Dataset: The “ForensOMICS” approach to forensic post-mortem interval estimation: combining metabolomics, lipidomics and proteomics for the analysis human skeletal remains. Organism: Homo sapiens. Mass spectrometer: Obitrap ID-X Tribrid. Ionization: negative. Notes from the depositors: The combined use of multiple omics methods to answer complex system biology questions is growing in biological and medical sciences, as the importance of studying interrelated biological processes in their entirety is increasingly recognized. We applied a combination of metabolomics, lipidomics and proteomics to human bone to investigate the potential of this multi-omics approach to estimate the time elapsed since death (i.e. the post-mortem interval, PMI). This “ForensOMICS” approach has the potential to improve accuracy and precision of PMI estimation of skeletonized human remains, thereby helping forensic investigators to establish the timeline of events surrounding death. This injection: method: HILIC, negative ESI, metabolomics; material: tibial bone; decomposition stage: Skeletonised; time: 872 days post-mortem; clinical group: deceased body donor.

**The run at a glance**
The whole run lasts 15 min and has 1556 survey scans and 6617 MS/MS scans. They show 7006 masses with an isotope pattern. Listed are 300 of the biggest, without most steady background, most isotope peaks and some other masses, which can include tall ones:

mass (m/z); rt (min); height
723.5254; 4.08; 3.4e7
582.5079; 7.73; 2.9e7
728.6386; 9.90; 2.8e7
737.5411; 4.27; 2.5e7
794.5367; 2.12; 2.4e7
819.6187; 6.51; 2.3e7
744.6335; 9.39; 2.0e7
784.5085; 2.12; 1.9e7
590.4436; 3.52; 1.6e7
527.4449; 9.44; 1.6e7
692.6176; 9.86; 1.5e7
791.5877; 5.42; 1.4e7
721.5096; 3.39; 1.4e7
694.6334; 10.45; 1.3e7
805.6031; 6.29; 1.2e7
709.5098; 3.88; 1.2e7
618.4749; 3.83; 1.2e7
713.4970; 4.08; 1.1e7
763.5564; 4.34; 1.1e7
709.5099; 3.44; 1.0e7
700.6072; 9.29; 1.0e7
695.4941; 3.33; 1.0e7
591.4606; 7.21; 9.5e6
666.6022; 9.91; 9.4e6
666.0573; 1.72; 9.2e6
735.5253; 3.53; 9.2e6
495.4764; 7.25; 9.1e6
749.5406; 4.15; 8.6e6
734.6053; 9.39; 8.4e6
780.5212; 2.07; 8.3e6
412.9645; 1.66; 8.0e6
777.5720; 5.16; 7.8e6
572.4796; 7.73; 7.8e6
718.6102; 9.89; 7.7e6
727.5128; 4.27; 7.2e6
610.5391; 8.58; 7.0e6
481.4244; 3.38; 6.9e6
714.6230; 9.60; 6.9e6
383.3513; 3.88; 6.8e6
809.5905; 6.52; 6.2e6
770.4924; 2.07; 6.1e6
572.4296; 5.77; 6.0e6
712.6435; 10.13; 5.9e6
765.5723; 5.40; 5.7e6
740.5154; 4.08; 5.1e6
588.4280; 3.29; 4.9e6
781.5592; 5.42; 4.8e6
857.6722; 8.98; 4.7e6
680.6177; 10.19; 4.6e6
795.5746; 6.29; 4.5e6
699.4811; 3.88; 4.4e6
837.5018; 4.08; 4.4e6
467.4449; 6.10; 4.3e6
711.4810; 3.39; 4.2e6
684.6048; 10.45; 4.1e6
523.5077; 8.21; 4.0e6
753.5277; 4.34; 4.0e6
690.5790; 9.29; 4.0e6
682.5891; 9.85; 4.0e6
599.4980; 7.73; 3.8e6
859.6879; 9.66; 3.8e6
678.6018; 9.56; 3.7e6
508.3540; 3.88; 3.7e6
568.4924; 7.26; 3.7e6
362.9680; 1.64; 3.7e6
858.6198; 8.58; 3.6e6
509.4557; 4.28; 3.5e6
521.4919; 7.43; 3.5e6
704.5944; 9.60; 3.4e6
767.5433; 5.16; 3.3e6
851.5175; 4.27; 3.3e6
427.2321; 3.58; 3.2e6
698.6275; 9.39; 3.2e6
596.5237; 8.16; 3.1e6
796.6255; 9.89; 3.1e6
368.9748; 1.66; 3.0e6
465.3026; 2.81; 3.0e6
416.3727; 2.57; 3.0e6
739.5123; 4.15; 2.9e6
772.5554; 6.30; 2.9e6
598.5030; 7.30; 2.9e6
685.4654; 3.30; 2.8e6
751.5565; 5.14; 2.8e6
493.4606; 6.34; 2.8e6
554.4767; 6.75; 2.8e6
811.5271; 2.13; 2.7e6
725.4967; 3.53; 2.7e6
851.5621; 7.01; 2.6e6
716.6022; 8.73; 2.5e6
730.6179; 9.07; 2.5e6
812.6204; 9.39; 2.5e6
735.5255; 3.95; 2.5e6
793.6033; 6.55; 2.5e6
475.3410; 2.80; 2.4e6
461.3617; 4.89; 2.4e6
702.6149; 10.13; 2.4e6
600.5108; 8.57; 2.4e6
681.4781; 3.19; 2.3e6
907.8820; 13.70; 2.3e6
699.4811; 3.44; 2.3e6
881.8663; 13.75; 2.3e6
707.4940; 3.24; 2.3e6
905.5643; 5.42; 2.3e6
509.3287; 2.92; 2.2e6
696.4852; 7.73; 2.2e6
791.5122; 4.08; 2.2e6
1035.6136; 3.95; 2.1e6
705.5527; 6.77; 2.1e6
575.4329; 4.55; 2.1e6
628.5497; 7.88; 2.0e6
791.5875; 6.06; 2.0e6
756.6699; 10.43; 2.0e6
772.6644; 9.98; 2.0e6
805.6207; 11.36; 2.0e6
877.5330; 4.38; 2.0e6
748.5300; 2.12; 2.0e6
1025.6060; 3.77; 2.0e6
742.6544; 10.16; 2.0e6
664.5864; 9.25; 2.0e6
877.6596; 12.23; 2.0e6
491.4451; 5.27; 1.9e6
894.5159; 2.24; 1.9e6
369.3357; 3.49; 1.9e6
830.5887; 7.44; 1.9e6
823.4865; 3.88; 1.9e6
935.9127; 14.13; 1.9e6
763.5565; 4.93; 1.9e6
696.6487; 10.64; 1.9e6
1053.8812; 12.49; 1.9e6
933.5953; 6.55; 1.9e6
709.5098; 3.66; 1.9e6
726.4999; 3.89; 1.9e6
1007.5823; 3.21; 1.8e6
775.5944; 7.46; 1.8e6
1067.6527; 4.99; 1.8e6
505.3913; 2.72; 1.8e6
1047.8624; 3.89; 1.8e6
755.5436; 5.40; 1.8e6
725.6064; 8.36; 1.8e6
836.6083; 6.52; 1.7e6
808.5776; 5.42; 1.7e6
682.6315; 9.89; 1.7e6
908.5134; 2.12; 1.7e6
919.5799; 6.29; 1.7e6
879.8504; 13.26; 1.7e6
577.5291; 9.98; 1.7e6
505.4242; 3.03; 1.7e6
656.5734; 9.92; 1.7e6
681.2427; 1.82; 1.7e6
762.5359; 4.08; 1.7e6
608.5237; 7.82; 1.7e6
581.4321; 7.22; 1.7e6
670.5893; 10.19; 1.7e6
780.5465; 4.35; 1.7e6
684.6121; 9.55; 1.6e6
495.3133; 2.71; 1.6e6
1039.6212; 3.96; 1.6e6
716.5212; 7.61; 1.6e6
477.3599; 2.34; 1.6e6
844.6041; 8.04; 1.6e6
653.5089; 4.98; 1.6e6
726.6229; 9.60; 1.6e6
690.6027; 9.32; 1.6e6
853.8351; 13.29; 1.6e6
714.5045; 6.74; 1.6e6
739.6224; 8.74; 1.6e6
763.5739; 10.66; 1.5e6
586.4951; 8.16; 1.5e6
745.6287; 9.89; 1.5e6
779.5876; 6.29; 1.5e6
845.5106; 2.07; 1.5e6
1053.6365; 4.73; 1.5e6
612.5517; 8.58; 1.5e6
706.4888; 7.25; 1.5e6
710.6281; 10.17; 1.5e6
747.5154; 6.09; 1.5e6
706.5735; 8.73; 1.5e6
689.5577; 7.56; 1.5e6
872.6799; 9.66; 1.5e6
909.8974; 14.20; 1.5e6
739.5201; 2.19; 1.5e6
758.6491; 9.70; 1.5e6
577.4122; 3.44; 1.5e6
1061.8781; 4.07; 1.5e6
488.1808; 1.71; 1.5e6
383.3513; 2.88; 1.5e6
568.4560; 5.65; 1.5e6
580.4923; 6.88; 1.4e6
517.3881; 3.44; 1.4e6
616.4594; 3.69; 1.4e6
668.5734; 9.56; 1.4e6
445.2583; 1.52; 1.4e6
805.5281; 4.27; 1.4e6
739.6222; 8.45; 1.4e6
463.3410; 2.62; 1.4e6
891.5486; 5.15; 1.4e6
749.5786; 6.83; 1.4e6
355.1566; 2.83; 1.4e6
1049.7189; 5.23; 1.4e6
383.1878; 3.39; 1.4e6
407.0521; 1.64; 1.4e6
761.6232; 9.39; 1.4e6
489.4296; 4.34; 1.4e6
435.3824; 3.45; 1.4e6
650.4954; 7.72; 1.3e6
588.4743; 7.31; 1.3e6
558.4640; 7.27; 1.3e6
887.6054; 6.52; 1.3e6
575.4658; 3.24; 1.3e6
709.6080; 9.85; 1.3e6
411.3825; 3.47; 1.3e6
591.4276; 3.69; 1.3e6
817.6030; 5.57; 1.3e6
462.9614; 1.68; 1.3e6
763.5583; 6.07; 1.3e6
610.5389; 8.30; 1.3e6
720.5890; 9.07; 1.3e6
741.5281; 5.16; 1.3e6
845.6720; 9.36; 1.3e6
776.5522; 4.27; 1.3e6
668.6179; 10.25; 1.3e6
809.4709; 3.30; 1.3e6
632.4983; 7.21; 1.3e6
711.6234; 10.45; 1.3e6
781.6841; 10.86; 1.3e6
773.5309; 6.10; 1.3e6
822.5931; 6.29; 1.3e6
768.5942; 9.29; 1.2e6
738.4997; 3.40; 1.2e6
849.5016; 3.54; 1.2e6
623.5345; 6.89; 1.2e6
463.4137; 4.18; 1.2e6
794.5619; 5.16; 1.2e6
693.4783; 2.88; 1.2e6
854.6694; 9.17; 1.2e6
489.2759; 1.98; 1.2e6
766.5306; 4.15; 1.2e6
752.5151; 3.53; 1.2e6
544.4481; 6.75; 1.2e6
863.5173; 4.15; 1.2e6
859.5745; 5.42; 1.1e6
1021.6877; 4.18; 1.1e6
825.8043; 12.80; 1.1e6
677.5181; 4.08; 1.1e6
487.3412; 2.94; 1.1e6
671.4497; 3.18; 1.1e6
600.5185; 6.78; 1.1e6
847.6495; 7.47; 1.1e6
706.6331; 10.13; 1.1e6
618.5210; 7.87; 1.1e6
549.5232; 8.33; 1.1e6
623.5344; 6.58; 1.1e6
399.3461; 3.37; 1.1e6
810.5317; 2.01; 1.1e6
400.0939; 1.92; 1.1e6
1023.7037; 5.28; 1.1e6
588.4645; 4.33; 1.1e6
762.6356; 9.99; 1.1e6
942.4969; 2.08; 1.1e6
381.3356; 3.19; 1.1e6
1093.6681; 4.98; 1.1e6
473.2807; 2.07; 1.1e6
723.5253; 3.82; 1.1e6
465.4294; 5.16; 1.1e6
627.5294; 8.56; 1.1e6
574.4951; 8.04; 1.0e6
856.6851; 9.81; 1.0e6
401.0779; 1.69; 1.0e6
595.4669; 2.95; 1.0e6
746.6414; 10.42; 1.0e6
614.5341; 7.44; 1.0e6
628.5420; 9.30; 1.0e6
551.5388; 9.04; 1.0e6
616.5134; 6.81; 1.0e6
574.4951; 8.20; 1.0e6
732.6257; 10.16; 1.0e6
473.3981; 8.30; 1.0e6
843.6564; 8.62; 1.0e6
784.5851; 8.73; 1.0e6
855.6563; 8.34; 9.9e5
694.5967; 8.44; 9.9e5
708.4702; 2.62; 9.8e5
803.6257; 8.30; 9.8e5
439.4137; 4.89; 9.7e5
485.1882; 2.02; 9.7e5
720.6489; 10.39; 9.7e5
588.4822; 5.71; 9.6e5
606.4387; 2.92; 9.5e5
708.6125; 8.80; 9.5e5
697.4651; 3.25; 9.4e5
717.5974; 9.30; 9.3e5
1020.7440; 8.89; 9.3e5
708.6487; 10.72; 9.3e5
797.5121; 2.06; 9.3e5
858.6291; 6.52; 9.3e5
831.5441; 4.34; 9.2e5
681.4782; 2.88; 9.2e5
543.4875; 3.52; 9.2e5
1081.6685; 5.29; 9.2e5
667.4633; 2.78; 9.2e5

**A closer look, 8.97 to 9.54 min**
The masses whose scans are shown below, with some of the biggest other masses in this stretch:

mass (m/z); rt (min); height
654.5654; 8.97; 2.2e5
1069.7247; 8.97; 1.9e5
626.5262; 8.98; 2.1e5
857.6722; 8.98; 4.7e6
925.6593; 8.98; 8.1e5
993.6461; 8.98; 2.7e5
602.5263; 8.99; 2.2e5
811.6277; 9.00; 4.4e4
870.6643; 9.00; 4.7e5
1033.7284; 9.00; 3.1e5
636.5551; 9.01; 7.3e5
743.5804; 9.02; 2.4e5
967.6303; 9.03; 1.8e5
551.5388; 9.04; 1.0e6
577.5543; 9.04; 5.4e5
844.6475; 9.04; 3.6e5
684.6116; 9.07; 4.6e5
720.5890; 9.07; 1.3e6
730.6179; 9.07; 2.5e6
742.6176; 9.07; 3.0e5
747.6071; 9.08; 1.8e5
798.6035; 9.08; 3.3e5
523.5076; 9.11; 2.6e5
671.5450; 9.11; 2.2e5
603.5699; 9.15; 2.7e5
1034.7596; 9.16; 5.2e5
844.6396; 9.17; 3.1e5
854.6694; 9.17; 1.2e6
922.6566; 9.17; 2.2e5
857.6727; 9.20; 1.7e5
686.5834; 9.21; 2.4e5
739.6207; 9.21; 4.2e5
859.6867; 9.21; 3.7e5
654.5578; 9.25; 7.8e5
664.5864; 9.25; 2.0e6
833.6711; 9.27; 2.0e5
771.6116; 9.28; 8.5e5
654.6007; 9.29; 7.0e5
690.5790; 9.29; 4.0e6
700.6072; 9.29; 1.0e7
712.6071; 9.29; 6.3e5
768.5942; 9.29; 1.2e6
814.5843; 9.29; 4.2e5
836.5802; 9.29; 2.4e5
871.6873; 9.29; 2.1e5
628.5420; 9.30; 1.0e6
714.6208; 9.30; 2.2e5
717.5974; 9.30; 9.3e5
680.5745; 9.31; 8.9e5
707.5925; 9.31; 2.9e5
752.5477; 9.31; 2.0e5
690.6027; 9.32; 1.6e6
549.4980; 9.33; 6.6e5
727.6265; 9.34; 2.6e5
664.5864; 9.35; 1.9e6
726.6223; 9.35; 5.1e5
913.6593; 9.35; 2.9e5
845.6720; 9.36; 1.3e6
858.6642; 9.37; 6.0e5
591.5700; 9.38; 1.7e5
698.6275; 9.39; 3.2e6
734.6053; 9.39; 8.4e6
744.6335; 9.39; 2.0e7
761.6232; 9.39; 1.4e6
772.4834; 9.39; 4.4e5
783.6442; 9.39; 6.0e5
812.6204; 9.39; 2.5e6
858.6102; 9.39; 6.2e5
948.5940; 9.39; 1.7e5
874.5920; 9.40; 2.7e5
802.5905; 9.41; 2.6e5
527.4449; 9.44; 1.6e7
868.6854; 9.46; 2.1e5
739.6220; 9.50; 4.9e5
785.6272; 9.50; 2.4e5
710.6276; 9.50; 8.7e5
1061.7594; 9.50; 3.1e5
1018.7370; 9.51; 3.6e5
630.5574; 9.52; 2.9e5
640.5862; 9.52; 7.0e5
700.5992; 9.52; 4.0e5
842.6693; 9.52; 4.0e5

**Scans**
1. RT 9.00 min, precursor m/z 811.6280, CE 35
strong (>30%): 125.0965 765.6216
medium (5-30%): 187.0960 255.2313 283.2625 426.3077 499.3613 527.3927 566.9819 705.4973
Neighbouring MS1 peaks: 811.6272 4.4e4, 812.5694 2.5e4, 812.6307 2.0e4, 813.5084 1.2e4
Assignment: Composition C47H87O10-; not identified further. Class: Glycerolipids.
Peak assignments:
  m/z 765.6216 C46H85O8- (loss of CH2O2)
  m/z 527.3927 C30H55O7-
  m/z 499.3613 C28H51O7-
  m/z 283.2625 C18H35O2-
  m/z 255.2313 C16H31O2-
  m/z 187.0960 C9H15O4-
  m/z 125.0965 C8H13O-

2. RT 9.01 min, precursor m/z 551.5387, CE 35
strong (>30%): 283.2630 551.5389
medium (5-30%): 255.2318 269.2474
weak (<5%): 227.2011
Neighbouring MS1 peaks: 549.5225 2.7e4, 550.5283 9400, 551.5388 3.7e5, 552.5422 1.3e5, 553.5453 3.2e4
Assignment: C36H71O3-; most likely C36H72O3 as [M-H]-. No structure assigned.
Peak assignments:
  m/z 551.5389 precursor
  m/z 283.2630 C18H35O2-
  m/z 269.2474 C17H33O2-
  m/z 255.2318 C16H31O2-
  m/z 227.2011 C14H27O2-

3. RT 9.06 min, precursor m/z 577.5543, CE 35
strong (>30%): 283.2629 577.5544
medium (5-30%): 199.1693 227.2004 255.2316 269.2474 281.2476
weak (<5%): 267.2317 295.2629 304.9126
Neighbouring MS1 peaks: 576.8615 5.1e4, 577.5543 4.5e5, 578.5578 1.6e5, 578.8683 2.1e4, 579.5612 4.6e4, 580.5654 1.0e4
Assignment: Best formula C38H74O3 as [M-H]-; not identified further.
Peak assignments:
  m/z 577.5544 precursor
  m/z 295.2629 C19H35O2-
  m/z 283.2629 C18H35O2-
  m/z 281.2476 C18H33O2-
  m/z 269.2474 C17H33O2-
  m/z 267.2317 C17H31O2-
  m/z 255.2316 C16H31O2-
  m/z 227.2004 C14H27O2-
  m/z 199.1693 C12H23O2-

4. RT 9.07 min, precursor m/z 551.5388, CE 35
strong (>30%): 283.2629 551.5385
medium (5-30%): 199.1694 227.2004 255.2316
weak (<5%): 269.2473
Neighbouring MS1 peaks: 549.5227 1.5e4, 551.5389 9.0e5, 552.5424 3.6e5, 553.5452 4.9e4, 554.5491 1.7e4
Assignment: C36H71O3-; most likely C36H72O3 as [M-H]-. No structure assigned. Class: Fatty Acyls.
Peak assignments:
  m/z 551.5385 precursor
  m/z 283.2629 C18H35O2-
  m/z 269.2473 C17H33O2-
  m/z 255.2316 C16H31O2-
  m/z 227.2004 C14H27O2-
  m/z 199.1694 C12H23O2-

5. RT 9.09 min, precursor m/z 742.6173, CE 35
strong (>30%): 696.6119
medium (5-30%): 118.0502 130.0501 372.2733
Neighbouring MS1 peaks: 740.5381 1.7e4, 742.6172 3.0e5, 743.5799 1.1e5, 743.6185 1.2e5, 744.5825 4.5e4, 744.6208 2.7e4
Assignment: Composition C43H84NO8-; not identified further. Class: Sphingolipids.
Peak assignments:
  m/z 696.6119 C42H82NO6- (loss of CH2O2)
  m/z 372.2733 C20H38NO5-
  m/z 130.0501 C5H8NO3-
  m/z 118.0502 C4H8NO3-

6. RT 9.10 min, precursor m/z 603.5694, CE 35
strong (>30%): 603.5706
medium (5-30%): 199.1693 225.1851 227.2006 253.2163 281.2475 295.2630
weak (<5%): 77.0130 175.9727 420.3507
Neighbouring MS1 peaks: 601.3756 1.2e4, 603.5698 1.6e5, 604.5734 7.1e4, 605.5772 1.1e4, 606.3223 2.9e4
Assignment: C40H75O3- fits the precursor's mass; [M-H]- of C40H76O3. Structure not assigned.
Peak assignments:
  m/z 603.5706 precursor
  m/z 295.2630 C19H35O2-
  m/z 281.2475 C18H33O2-
  m/z 253.2163 C16H29O2-
  m/z 227.2006 C14H27O2-
  m/z 225.1851 C14H25O2-
  m/z 199.1693 C12H23O2-

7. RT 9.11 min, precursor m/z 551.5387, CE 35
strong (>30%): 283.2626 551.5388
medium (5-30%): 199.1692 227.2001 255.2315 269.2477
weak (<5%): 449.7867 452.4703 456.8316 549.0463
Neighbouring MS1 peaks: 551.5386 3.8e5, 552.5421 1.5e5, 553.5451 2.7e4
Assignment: C36H71O3-; most likely C36H72O3 as [M-H]-. No structure assigned. Class: Fatty Acyls.
Peak assignments:
  m/z 551.5388 precursor
  m/z 283.2626 C18H35O2-
  m/z 269.2477 C17H33O2-
  m/z 255.2315 C16H31O2-
  m/z 227.2001 C14H27O2-
  m/z 199.1692 C12H23O2-

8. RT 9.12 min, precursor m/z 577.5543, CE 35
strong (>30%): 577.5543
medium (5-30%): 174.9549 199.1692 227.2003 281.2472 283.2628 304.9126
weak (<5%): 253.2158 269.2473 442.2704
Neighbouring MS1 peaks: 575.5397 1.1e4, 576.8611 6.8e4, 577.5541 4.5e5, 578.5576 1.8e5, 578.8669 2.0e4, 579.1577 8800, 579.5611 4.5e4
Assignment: Formula C38H74O3 ([M-H]-), rings plus double bonds: 2. No structure assigned.
Peak assignments:
  m/z 577.5543 precursor
  m/z 283.2628 C18H35O2-
  m/z 281.2472 C18H33O2-
  m/z 269.2473 C17H33O2-
  m/z 253.2158 C16H29O2-
  m/z 227.2003 C14H27O2-
  m/z 199.1692 C12H23O2-

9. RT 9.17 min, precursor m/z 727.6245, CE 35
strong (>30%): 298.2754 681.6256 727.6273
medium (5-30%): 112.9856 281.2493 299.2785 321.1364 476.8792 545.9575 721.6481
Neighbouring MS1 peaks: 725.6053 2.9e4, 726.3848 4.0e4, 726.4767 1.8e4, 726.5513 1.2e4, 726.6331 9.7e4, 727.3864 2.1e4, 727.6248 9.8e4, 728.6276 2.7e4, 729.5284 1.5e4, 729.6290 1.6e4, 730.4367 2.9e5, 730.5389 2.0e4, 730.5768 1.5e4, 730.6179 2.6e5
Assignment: Ion formula probably C43H84NO7-. What was isolated is the M+1 isotope of that ion.

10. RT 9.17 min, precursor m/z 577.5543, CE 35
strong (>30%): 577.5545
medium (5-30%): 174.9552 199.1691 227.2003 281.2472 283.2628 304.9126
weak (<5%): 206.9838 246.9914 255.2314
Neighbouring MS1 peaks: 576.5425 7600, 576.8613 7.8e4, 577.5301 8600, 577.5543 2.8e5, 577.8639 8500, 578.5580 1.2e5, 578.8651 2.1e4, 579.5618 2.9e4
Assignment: Formula C38H74O3 ([M-H]-), rings plus double bonds: 2. No structure assigned.
Peak assignments:
  m/z 577.5545 precursor
  m/z 283.2628 C18H35O2-
  m/z 281.2472 C18H33O2-
  m/z 255.2314 C16H31O2-
  m/z 227.2003 C14H27O2-
  m/z 199.1691 C12H23O2-

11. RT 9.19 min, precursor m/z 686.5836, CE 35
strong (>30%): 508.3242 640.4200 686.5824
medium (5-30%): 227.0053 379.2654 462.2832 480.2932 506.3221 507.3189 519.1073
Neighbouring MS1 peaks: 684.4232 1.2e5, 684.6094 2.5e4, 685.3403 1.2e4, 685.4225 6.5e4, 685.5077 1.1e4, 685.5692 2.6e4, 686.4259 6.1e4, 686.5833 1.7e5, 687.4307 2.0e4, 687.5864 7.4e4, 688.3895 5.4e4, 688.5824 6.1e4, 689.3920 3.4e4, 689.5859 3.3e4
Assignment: Ion formula probably C41H81ClNO4-. Another ion of the same compound would help confirm this. Some main peaks are unassigned, so the spectrum may be mixed.

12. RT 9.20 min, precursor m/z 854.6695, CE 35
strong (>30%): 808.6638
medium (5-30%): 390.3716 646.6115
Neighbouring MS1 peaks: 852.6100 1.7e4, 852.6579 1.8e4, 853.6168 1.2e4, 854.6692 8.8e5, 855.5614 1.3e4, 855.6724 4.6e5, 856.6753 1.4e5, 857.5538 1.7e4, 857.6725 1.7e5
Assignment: Composition C49H92NO10-; not identified further.
Peak assignments:
  m/z 808.6638 C48H90NO8- (loss of CH2O2)
  m/z 646.6115 C42H80NO3-
  m/z 390.3716 C26H48NO-

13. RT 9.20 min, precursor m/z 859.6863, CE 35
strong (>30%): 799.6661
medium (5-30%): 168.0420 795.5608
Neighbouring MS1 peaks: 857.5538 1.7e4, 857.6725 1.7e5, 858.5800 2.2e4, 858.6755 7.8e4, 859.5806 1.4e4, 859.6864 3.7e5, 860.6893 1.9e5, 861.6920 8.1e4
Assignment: Lipid: SM 42:1;O2 (C47H95N2O6P, [M+HCOO]-).
Peak assignments:
  m/z 799.6661 C46H92N2O6P- (loss of C2H4O2)
  m/z 168.0420 C4H11NO4P-

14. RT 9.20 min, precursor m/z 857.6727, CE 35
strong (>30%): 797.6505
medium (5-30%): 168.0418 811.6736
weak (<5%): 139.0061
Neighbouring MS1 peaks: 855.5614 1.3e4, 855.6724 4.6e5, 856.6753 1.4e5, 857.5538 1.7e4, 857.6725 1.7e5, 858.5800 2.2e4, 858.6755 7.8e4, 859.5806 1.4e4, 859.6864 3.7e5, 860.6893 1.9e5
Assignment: sphingomyelin; SM 42:2;O2; C47H93N2O6P; [M+HCOO]-.
Peak assignments:
  m/z 797.6505 C46H90N2O6P- (loss of C2H4O2)
  m/z 168.0418 C4H11NO4P-

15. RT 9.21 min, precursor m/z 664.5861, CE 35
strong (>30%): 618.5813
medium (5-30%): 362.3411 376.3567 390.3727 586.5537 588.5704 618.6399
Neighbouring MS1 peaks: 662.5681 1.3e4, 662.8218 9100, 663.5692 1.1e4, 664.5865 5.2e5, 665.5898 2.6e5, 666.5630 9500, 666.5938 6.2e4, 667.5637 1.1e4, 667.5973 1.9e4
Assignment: Composition C41H78NO5-; not identified further. Class: Sphingolipids.
Peak assignments:
  m/z 618.5813 C40H76NO3- (loss of CH2O2)
  m/z 588.5704 C39H74NO2- (loss of C2H4O3)
  m/z 586.5537 C39H72NO2- (loss of C2H6O3)
  m/z 390.3727 C26H48NO-
  m/z 376.3567 C25H46NO-
  m/z 362.3411 C24H44NO-

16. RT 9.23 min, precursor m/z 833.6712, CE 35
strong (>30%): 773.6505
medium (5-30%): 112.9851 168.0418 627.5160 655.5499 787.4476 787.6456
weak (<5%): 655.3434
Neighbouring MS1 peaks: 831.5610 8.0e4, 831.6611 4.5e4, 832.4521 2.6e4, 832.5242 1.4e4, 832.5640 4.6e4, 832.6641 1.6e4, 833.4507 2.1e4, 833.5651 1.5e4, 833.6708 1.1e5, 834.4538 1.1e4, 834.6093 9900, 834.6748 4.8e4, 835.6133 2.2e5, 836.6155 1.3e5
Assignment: sphingomyelin; SM 40:0;O2; C45H93N2O6P; [M+HCOO]-.
Peak assignments:
  m/z 773.6505 C44H90N2O6P- (loss of C2H4O2)
  m/z 168.0418 C4H11NO4P-

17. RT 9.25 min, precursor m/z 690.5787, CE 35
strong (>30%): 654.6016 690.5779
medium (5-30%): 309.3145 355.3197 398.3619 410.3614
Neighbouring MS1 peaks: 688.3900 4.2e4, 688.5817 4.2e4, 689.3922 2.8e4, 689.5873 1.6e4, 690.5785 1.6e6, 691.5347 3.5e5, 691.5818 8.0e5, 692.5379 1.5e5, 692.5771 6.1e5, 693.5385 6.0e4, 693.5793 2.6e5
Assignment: C40H81ClNO5-; most likely C40H81NO5 as [M+Cl]-. No structure assigned. Class: Sphingolipids.
Peak assignments:
  m/z 690.5779 precursor
  m/z 654.6016 C40H80NO5- (loss of HCl)
  m/z 398.3619 C24H48NO3-
  m/z 355.3197 C22H43O3-
  m/z 309.3145 C21H41O-

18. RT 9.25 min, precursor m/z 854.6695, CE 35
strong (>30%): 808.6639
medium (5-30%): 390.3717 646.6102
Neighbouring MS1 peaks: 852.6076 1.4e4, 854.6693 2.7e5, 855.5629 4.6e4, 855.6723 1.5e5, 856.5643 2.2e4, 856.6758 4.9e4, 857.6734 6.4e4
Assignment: Composition C49H92NO10-; not identified further.
Peak assignments:
  m/z 808.6639 C48H90NO8- (loss of CH2O2)
  m/z 646.6102 C42H80NO3-
  m/z 390.3717 C26H48NO-

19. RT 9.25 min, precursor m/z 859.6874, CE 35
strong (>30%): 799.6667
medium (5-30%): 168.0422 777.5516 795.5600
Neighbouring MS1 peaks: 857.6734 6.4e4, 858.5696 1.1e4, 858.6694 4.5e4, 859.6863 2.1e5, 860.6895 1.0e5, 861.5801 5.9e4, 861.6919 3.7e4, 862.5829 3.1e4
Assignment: Lipid: SM 42:1;O2 (C47H95N2O6P, [M+HCOO]-).
Peak assignments:
  m/z 799.6667 C46H92N2O6P- (loss of C2H4O2)
  m/z 168.0422 C4H11NO4P-

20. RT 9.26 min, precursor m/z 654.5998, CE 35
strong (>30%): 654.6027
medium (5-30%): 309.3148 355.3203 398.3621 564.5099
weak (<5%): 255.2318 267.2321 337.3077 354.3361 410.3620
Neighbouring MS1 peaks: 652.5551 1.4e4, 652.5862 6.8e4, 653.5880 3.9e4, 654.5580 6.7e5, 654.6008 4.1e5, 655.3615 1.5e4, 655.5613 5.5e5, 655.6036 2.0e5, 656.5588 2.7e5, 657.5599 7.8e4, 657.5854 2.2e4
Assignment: Elutes with scan 17, and the two masses fit one molecule, C40H81NO5, as [M+Cl]- there and [M-H]- here. That would make the ion C40H80NO5-.
Peak assignments:
  m/z 654.6027 precursor
  m/z 410.3620 C25H48NO3-
  m/z 398.3621 C24H48NO3-
  m/z 355.3203 C22H43O3-
  m/z 354.3361 C22H44NO2-
  m/z 309.3148 C21H41O-
  m/z 267.2321 C17H31O2-
  m/z 255.2318 C16H31O2-

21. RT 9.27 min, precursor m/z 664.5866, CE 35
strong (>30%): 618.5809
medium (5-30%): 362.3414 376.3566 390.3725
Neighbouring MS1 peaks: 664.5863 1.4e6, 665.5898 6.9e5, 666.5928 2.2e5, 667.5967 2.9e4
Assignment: Composition C41H78NO5-; not identified further.
Peak assignments:
  m/z 618.5809 C40H76NO3- (loss of CH2O2)
  m/z 390.3725 C26H48NO-
  m/z 376.3566 C25H46NO-
  m/z 362.3414 C24H44NO-

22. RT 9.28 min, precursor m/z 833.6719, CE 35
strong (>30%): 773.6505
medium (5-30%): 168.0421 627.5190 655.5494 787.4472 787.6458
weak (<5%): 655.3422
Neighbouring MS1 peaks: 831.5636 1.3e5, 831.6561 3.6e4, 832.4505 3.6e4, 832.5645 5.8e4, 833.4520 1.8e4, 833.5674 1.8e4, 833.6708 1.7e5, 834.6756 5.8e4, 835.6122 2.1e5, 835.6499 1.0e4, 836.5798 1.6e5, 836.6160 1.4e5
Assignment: Lipid: SM 40:0;O2 (C45H93N2O6P, [M+HCOO]-).
Peak assignments:
  m/z 773.6505 C44H90N2O6P- (loss of C2H4O2)
  m/z 168.0421 C4H11NO4P-

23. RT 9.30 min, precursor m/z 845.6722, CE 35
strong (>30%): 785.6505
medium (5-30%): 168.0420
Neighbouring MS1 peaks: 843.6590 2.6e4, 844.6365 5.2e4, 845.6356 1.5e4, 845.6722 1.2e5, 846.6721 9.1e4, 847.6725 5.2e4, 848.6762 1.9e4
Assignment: Level 3: SM 41:1;O2 | C46H93N2O6P | [M+HCOO]-.
Peak assignments:
  m/z 785.6505 C45H90N2O6P- (loss of C2H4O2)
  m/z 168.0420 C4H11NO4P-

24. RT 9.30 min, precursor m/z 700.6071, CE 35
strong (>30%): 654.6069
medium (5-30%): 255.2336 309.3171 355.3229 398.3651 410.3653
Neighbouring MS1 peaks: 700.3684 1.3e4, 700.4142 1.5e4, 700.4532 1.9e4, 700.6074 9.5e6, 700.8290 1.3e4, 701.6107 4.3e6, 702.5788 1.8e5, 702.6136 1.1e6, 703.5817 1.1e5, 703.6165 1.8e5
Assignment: Elutes with scan 17, and together they fit one molecule, C40H81NO5, as [M+Cl]- there and [M+HCOO]- here. So this ion is probably C41H82NO7-.

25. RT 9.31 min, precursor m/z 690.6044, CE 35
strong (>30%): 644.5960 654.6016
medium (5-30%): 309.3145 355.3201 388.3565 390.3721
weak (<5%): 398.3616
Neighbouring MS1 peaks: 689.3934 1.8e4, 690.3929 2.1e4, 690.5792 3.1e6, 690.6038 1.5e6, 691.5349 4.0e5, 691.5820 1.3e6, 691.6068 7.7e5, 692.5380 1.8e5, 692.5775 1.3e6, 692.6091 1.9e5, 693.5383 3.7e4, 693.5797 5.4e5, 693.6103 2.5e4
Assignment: Ion formula probably C43H80NO5-. The spectrum may be mixed.

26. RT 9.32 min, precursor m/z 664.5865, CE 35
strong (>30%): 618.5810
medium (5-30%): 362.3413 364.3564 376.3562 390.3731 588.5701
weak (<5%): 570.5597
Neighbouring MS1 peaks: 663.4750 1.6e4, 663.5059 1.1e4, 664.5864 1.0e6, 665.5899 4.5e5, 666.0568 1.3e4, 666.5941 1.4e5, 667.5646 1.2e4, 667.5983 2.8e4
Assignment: Composition C41H78NO5-; not identified further.
Peak assignments:
  m/z 618.5810 C40H76NO3- (loss of CH2O2)
  m/z 588.5701 C39H74NO2- (loss of C2H4O3)
  m/z 570.5597 C39H72NO- (loss of C2H6O4)
  m/z 390.3731 C26H48NO-
  m/z 376.3562 C25H46NO-
  m/z 364.3564 C24H46NO-
  m/z 362.3413 C24H44NO-

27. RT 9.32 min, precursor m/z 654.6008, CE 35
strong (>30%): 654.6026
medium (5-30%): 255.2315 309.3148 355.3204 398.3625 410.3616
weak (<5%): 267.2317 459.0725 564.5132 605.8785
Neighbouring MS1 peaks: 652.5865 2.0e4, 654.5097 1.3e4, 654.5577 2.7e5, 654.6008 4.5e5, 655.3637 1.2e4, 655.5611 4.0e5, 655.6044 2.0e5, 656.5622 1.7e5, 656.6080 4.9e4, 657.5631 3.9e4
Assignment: Appears at about the same time as scan 17, and the two masses fit one molecule, C40H81NO5, as [M+Cl]- there and [M-H]- here. That would make the ion C40H80NO5-.
Peak assignments:
  m/z 654.6026 precursor
  m/z 410.3616 C25H48NO3-
  m/z 398.3625 C24H48NO3-
  m/z 355.3204 C22H43O3-
  m/z 309.3148 C21H41O-
  m/z 267.2317 C17H31O2-
  m/z 255.2315 C16H31O2-

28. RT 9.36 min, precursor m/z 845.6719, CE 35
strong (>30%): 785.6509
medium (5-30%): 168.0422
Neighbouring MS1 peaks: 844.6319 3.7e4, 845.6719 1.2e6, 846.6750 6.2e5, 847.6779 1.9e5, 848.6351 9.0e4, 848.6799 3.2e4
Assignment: [M+HCOO]- of SM 41:1;O2, C46H93N2O6P.
Peak assignments:
  m/z 785.6509 C45H90N2O6P- (loss of C2H4O2)
  m/z 168.0422 C4H11NO4P-

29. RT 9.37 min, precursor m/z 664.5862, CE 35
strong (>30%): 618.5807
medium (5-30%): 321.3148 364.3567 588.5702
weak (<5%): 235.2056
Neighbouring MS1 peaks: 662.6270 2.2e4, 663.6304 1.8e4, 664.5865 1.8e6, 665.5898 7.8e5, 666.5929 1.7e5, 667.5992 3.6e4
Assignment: Composition C41H78NO5-; not identified further. Class: Fatty Acyls.
Peak assignments:
  m/z 618.5807 C40H76NO3- (loss of CH2O2)
  m/z 588.5702 C39H74NO2- (loss of C2H4O3)
  m/z 364.3567 C24H46NO-
  m/z 321.3148 C22H41O-
  m/z 235.2056 C16H27O-

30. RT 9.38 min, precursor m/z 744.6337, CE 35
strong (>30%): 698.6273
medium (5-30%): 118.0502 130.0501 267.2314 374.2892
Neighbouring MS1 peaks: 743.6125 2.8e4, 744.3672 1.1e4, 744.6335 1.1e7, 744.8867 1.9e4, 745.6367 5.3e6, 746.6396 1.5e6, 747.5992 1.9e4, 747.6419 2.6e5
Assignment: Composition C43H86NO8-; not identified further. Class: Sphingolipids.
Peak assignments:
  m/z 698.6273 C42H84NO6- (loss of CH2O2)
  m/z 374.2892 C20H40NO5-
  m/z 267.2314 C17H31O2-
  m/z 130.0501 C5H8NO3-
  m/z 118.0502 C4H8NO3-

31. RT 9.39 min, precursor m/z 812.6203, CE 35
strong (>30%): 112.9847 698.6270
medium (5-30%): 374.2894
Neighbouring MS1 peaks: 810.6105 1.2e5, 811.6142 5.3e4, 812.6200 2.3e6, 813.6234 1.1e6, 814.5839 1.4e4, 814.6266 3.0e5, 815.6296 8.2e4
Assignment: Comes out with scan 30, and the two masses fit one molecule, C42H85NO6, as [M+HCOO]- there and [M+HCOO+HCOONa]- here. So this ion is probably C44H87NNaO10-.
Peak assignments:
  m/z 698.6270 C42H84NO6-
  m/z 374.2894 C20H40NO5-
  m/z 112.9847 C2H2NaO4-

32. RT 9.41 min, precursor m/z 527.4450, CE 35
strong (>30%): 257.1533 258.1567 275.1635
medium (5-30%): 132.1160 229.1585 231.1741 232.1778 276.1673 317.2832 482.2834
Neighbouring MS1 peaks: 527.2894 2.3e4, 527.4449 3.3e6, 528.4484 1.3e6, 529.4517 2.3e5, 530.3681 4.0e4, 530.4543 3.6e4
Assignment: C35H59O3-; most likely C35H60O3 as [M-H]-. No structure assigned.
Peak assignments:
  m/z 317.2832 C22H37O-
  m/z 275.1635 C17H23O3-
  m/z 257.1533 C17H21O2-
  m/z 231.1741 C16H23O-
  m/z 229.1585 C16H21O-
Possible structures for C35H60O3 [M-H]- (probability):
  CCCCCCCCCCCCCCCCCCOC(=O)C=Cc1cc(C(C)(C)C)c(O)c(C(C)(C)C)c1, p=43%
  octadecyl 2-(3,5-ditert-butyl-2-hydroxyphenyl)prop-2-enoate, C=C(C(=O)OCCCCCCCCCCCCCCCCCC)c1cc(C(C)(C)C)cc(C(C)(C)C)c1O, p=5%
  something else, p=52%

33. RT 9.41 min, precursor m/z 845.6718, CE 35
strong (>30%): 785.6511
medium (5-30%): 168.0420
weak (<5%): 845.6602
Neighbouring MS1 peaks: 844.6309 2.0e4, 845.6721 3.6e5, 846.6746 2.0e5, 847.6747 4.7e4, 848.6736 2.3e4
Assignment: Fragments are those of a sphingomyelin. Mass fits SM 41:1;O2, C46H93N2O6P, as [M+HCOO]-.
Peak assignments:
  m/z 785.6511 C45H90N2O6P- (loss of C2H4O2)
  m/z 168.0420 C4H11NO4P-

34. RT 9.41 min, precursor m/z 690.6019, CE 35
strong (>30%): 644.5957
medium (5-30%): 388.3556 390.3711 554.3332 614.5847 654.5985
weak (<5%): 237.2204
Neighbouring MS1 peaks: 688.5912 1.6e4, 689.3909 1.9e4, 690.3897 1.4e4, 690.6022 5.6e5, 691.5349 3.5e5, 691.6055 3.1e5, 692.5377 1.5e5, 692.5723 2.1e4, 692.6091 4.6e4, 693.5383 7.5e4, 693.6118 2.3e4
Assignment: Composition C43H80NO5-; not identified further.
Peak assignments:
  m/z 644.5957 C42H78NO3- (loss of CH2O2)
  m/z 614.5847 C41H76NO2- (loss of C2H4O3)
  m/z 390.3711 C26H48NO-
  m/z 388.3556 C26H46NO-
  m/z 237.2204 C16H29O-

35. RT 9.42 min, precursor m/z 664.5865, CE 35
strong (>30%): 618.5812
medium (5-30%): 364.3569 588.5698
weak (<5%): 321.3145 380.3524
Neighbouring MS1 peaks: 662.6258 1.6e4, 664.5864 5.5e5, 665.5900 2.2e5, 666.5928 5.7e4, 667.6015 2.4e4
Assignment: Composition C41H78NO5-; not identified further. Class: Fatty Acyls.
Peak assignments:
  m/z 618.5812 C40H76NO3- (loss of CH2O2)
  m/z 588.5698 C39H74NO2- (loss of C2H4O3)
  m/z 380.3524 C24H46NO2-
  m/z 364.3569 C24H46NO-
  m/z 321.3145 C22H41O-

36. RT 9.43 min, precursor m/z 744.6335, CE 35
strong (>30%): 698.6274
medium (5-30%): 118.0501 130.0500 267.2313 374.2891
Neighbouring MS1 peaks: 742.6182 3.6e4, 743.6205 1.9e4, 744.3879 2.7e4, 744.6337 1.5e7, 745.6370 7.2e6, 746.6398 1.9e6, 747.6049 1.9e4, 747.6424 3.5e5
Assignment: Composition C43H86NO8-; not identified further. Class: Sphingolipids.
Peak assignments:
  m/z 698.6274 C42H84NO6- (loss of CH2O2)
  m/z 374.2891 C20H40NO5-
  m/z 267.2313 C17H31O2-
  m/z 130.0500 C5H8NO3-
  m/z 118.0501 C4H8NO3-

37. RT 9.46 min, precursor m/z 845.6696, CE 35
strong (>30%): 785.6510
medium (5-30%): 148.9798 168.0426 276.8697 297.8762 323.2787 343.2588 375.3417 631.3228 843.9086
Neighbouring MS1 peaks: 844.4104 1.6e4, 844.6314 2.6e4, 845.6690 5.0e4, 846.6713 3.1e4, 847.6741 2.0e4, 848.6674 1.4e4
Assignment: SM 41:1;O2, C46H93N2O6P, [M+HCOO]-; sphingomyelin by its class-specific fragments. Only the total of carbons and double bonds is known.
Peak assignments:
  m/z 785.6510 C45H90N2O6P- (loss of C2H4O2)
  m/z 343.2588 C18H35N2O4-
  m/z 168.0426 C4H11NO4P-

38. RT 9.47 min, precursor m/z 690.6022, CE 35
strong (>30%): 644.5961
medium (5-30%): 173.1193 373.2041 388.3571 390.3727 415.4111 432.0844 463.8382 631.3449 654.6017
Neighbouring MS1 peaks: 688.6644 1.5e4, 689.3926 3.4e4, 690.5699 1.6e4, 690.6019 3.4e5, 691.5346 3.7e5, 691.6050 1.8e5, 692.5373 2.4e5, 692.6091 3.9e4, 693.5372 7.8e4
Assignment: Composition C43H80NO5-; not identified further. Class: Sphingolipids.
Peak assignments:
  m/z 644.5961 C42H78NO3- (loss of CH2O2)
  m/z 390.3727 C26H48NO-
  m/z 388.3571 C26H46NO-

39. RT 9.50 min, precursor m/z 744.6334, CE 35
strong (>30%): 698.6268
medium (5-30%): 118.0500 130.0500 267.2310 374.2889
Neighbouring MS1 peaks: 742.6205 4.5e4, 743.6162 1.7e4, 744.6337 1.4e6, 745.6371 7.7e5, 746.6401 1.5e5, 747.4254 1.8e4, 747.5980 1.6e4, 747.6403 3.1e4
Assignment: Composition C43H86NO8-; not identified further.
Peak assignments:
  m/z 698.6268 C42H84NO6- (loss of CH2O2)
  m/z 374.2889 C20H40NO5-
  m/z 267.2310 C17H31O2-
  m/z 130.0500 C5H8NO3-
  m/z 118.0500 C4H8NO3-

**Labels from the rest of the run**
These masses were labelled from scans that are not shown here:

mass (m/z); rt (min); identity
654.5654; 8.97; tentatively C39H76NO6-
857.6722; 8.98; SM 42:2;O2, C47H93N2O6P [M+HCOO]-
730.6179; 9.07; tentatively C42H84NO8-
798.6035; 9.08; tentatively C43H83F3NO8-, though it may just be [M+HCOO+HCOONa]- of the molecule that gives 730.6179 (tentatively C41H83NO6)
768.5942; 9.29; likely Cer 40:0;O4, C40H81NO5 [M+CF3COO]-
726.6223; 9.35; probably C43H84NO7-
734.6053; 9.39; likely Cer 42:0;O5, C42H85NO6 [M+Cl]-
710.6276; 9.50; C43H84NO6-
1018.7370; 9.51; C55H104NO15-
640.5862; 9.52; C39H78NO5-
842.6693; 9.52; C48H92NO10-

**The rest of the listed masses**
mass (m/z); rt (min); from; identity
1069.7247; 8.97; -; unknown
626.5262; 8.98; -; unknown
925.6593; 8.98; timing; probably [M+HCOO+HCOONa]- of the molecule that gives 857.6722 (SM 42:2;O2)
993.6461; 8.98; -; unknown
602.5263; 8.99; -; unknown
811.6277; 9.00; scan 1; C47H87O10-
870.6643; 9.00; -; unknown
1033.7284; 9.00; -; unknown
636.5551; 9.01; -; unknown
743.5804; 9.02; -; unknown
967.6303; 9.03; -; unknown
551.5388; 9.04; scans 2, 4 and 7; probably C36H72O3 [M-H]-
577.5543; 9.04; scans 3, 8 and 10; probably C38H74O3 [M-H]-
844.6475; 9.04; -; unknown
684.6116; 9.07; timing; probably [M-H]- of the molecule that gives 730.6179 (tentatively C41H83NO6)
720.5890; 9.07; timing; probably [M+Cl]- of the molecule that gives 730.6179 (tentatively C41H83NO6)
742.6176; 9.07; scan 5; C43H84NO8-
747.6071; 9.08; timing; probably [M+NO3]- of the molecule that gives 730.6179 (tentatively C41H83NO6)
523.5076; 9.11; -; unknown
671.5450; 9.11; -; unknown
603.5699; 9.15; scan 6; probably C40H76O3 [M-H]-
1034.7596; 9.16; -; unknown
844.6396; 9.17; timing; probably [M+Cl]- of the molecule that gives 854.6694 (C48H91NO8)
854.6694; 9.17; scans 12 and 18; C49H92NO10-, which with 844.6396 and 922.6566 fits [M+HCOO]- of C48H91NO8
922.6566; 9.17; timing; probably [M+HCOO+HCOONa]- of the molecule that gives 854.6694 (C48H91NO8)
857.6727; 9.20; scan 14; SM 42:2;O2, C47H93N2O6P [M+HCOO]-
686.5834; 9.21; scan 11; tentatively C41H81ClNO4- (the spectrum may be mixed)
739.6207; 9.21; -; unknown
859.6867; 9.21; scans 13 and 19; SM 42:1;O2, C47H95N2O6P [M+HCOO]-
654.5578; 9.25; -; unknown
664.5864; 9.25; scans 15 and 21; C41H78NO5-
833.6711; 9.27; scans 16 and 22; SM 40:0;O2, C45H93N2O6P [M+HCOO]-
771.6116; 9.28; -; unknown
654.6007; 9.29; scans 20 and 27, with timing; probably [M-H]- of the molecule that gives 768.5942 (likely Cer 40:0;O4)
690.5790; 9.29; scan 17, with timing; probably [M+Cl]- of the molecule that gives 768.5942 (likely Cer 40:0;O4)
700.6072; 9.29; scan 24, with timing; probably [M+HCOO]- of the molecule that gives 768.5942 (likely Cer 40:0;O4)
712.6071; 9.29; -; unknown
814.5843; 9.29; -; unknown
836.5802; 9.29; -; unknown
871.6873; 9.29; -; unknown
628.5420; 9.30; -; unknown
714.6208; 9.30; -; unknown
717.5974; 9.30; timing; probably [M+NO3]- of the molecule that gives 768.5942 (likely Cer 40:0;O4)
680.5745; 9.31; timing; probably [M+Cl]- of the molecule that gives 690.6027 (tentatively C42H79NO3)
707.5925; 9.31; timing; probably [M+NO3]- of the molecule that gives 690.6027 (tentatively C42H79NO3)
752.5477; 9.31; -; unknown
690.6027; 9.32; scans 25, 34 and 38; tentatively C43H80NO5- (the spectrum may be mixed), which with 680.5745 and 707.5925 fits [M+HCOO]- of C42H79NO3
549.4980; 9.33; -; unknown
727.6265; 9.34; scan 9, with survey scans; probably an isotope peak of 726.6223
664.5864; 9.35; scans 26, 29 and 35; C41H78NO5-
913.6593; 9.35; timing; probably [M+HCOO+HCOONa]- of the molecule that gives 845.6720 (SM 41:1;O2)
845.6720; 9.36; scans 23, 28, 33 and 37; SM 41:1;O2, C46H93N2O6P [M+HCOO]-
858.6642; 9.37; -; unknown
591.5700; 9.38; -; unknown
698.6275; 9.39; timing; probably [M-H]- of the molecule that gives 734.6053 (likely Cer 42:0;O5)
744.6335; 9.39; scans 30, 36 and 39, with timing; probably [M+HCOO]- of the molecule that gives 734.6053 (likely Cer 42:0;O5)
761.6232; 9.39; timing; probably [M+NO3]- of the molecule that gives 734.6053 (likely Cer 42:0;O5)
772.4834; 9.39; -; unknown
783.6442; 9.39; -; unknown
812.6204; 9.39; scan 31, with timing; probably C44H87NNaO10-, though it may just be [M+CF3COO]- of the molecule that gives 734.6053 (likely Cer 42:0;O5)
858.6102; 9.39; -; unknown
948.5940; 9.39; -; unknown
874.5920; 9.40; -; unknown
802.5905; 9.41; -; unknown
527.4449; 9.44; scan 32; probably C35H60O3 [M-H]-
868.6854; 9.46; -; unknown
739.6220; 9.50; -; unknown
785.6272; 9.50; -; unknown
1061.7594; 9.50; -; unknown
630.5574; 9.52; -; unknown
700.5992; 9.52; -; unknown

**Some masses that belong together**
- At 8.98 min, 2 masses probably come from one molecule, SM 42:2;O2 (C47H93N2O6P): 857.6722 [M+HCOO]- and 925.6593 [M+HCOO+HCOONa]-.
- At 9.07 min, 4 masses probably come from one molecule, C41H83NO6: 730.6179 [M+HCOO]-, 684.6116 [M-H]-, 720.5890 [M+Cl]- and 747.6071 [M+NO3]-.
- At 9.17 min, 3 masses probably come from one molecule, C48H91NO8: 854.6694 [M+HCOO]-, 844.6396 [M+Cl]- and 922.6566 [M+HCOO+HCOONa]-.
- At 9.29 min, 5 masses probably come from one molecule, likely Cer 40:0;O4 (C40H81NO5): 768.5942 [M+CF3COO]-, 654.6007 [M-H]-, 700.6072 [M+HCOO]-, 690.5790 [M+Cl]- and 717.5974 [M+NO3]-.
- At 9.32 min, 3 masses probably come from one molecule, C42H79NO3: 690.6027 [M+HCOO]-, 680.5745 [M+Cl]- and 707.5925 [M+NO3]-.
- At 9.36 min, 2 masses probably come from one molecule, SM 41:1;O2 (C46H93N2O6P): 845.6720 [M+HCOO]- and 913.6593 [M+HCOO+HCOONa]-.
- At 9.39 min, 4 masses probably come from one molecule, likely Cer 42:0;O5 (C42H85NO6): 734.6053 [M+Cl]-, 698.6275 [M-H]-, 744.6335 [M+HCOO]- and 761.6232 [M+NO3]-.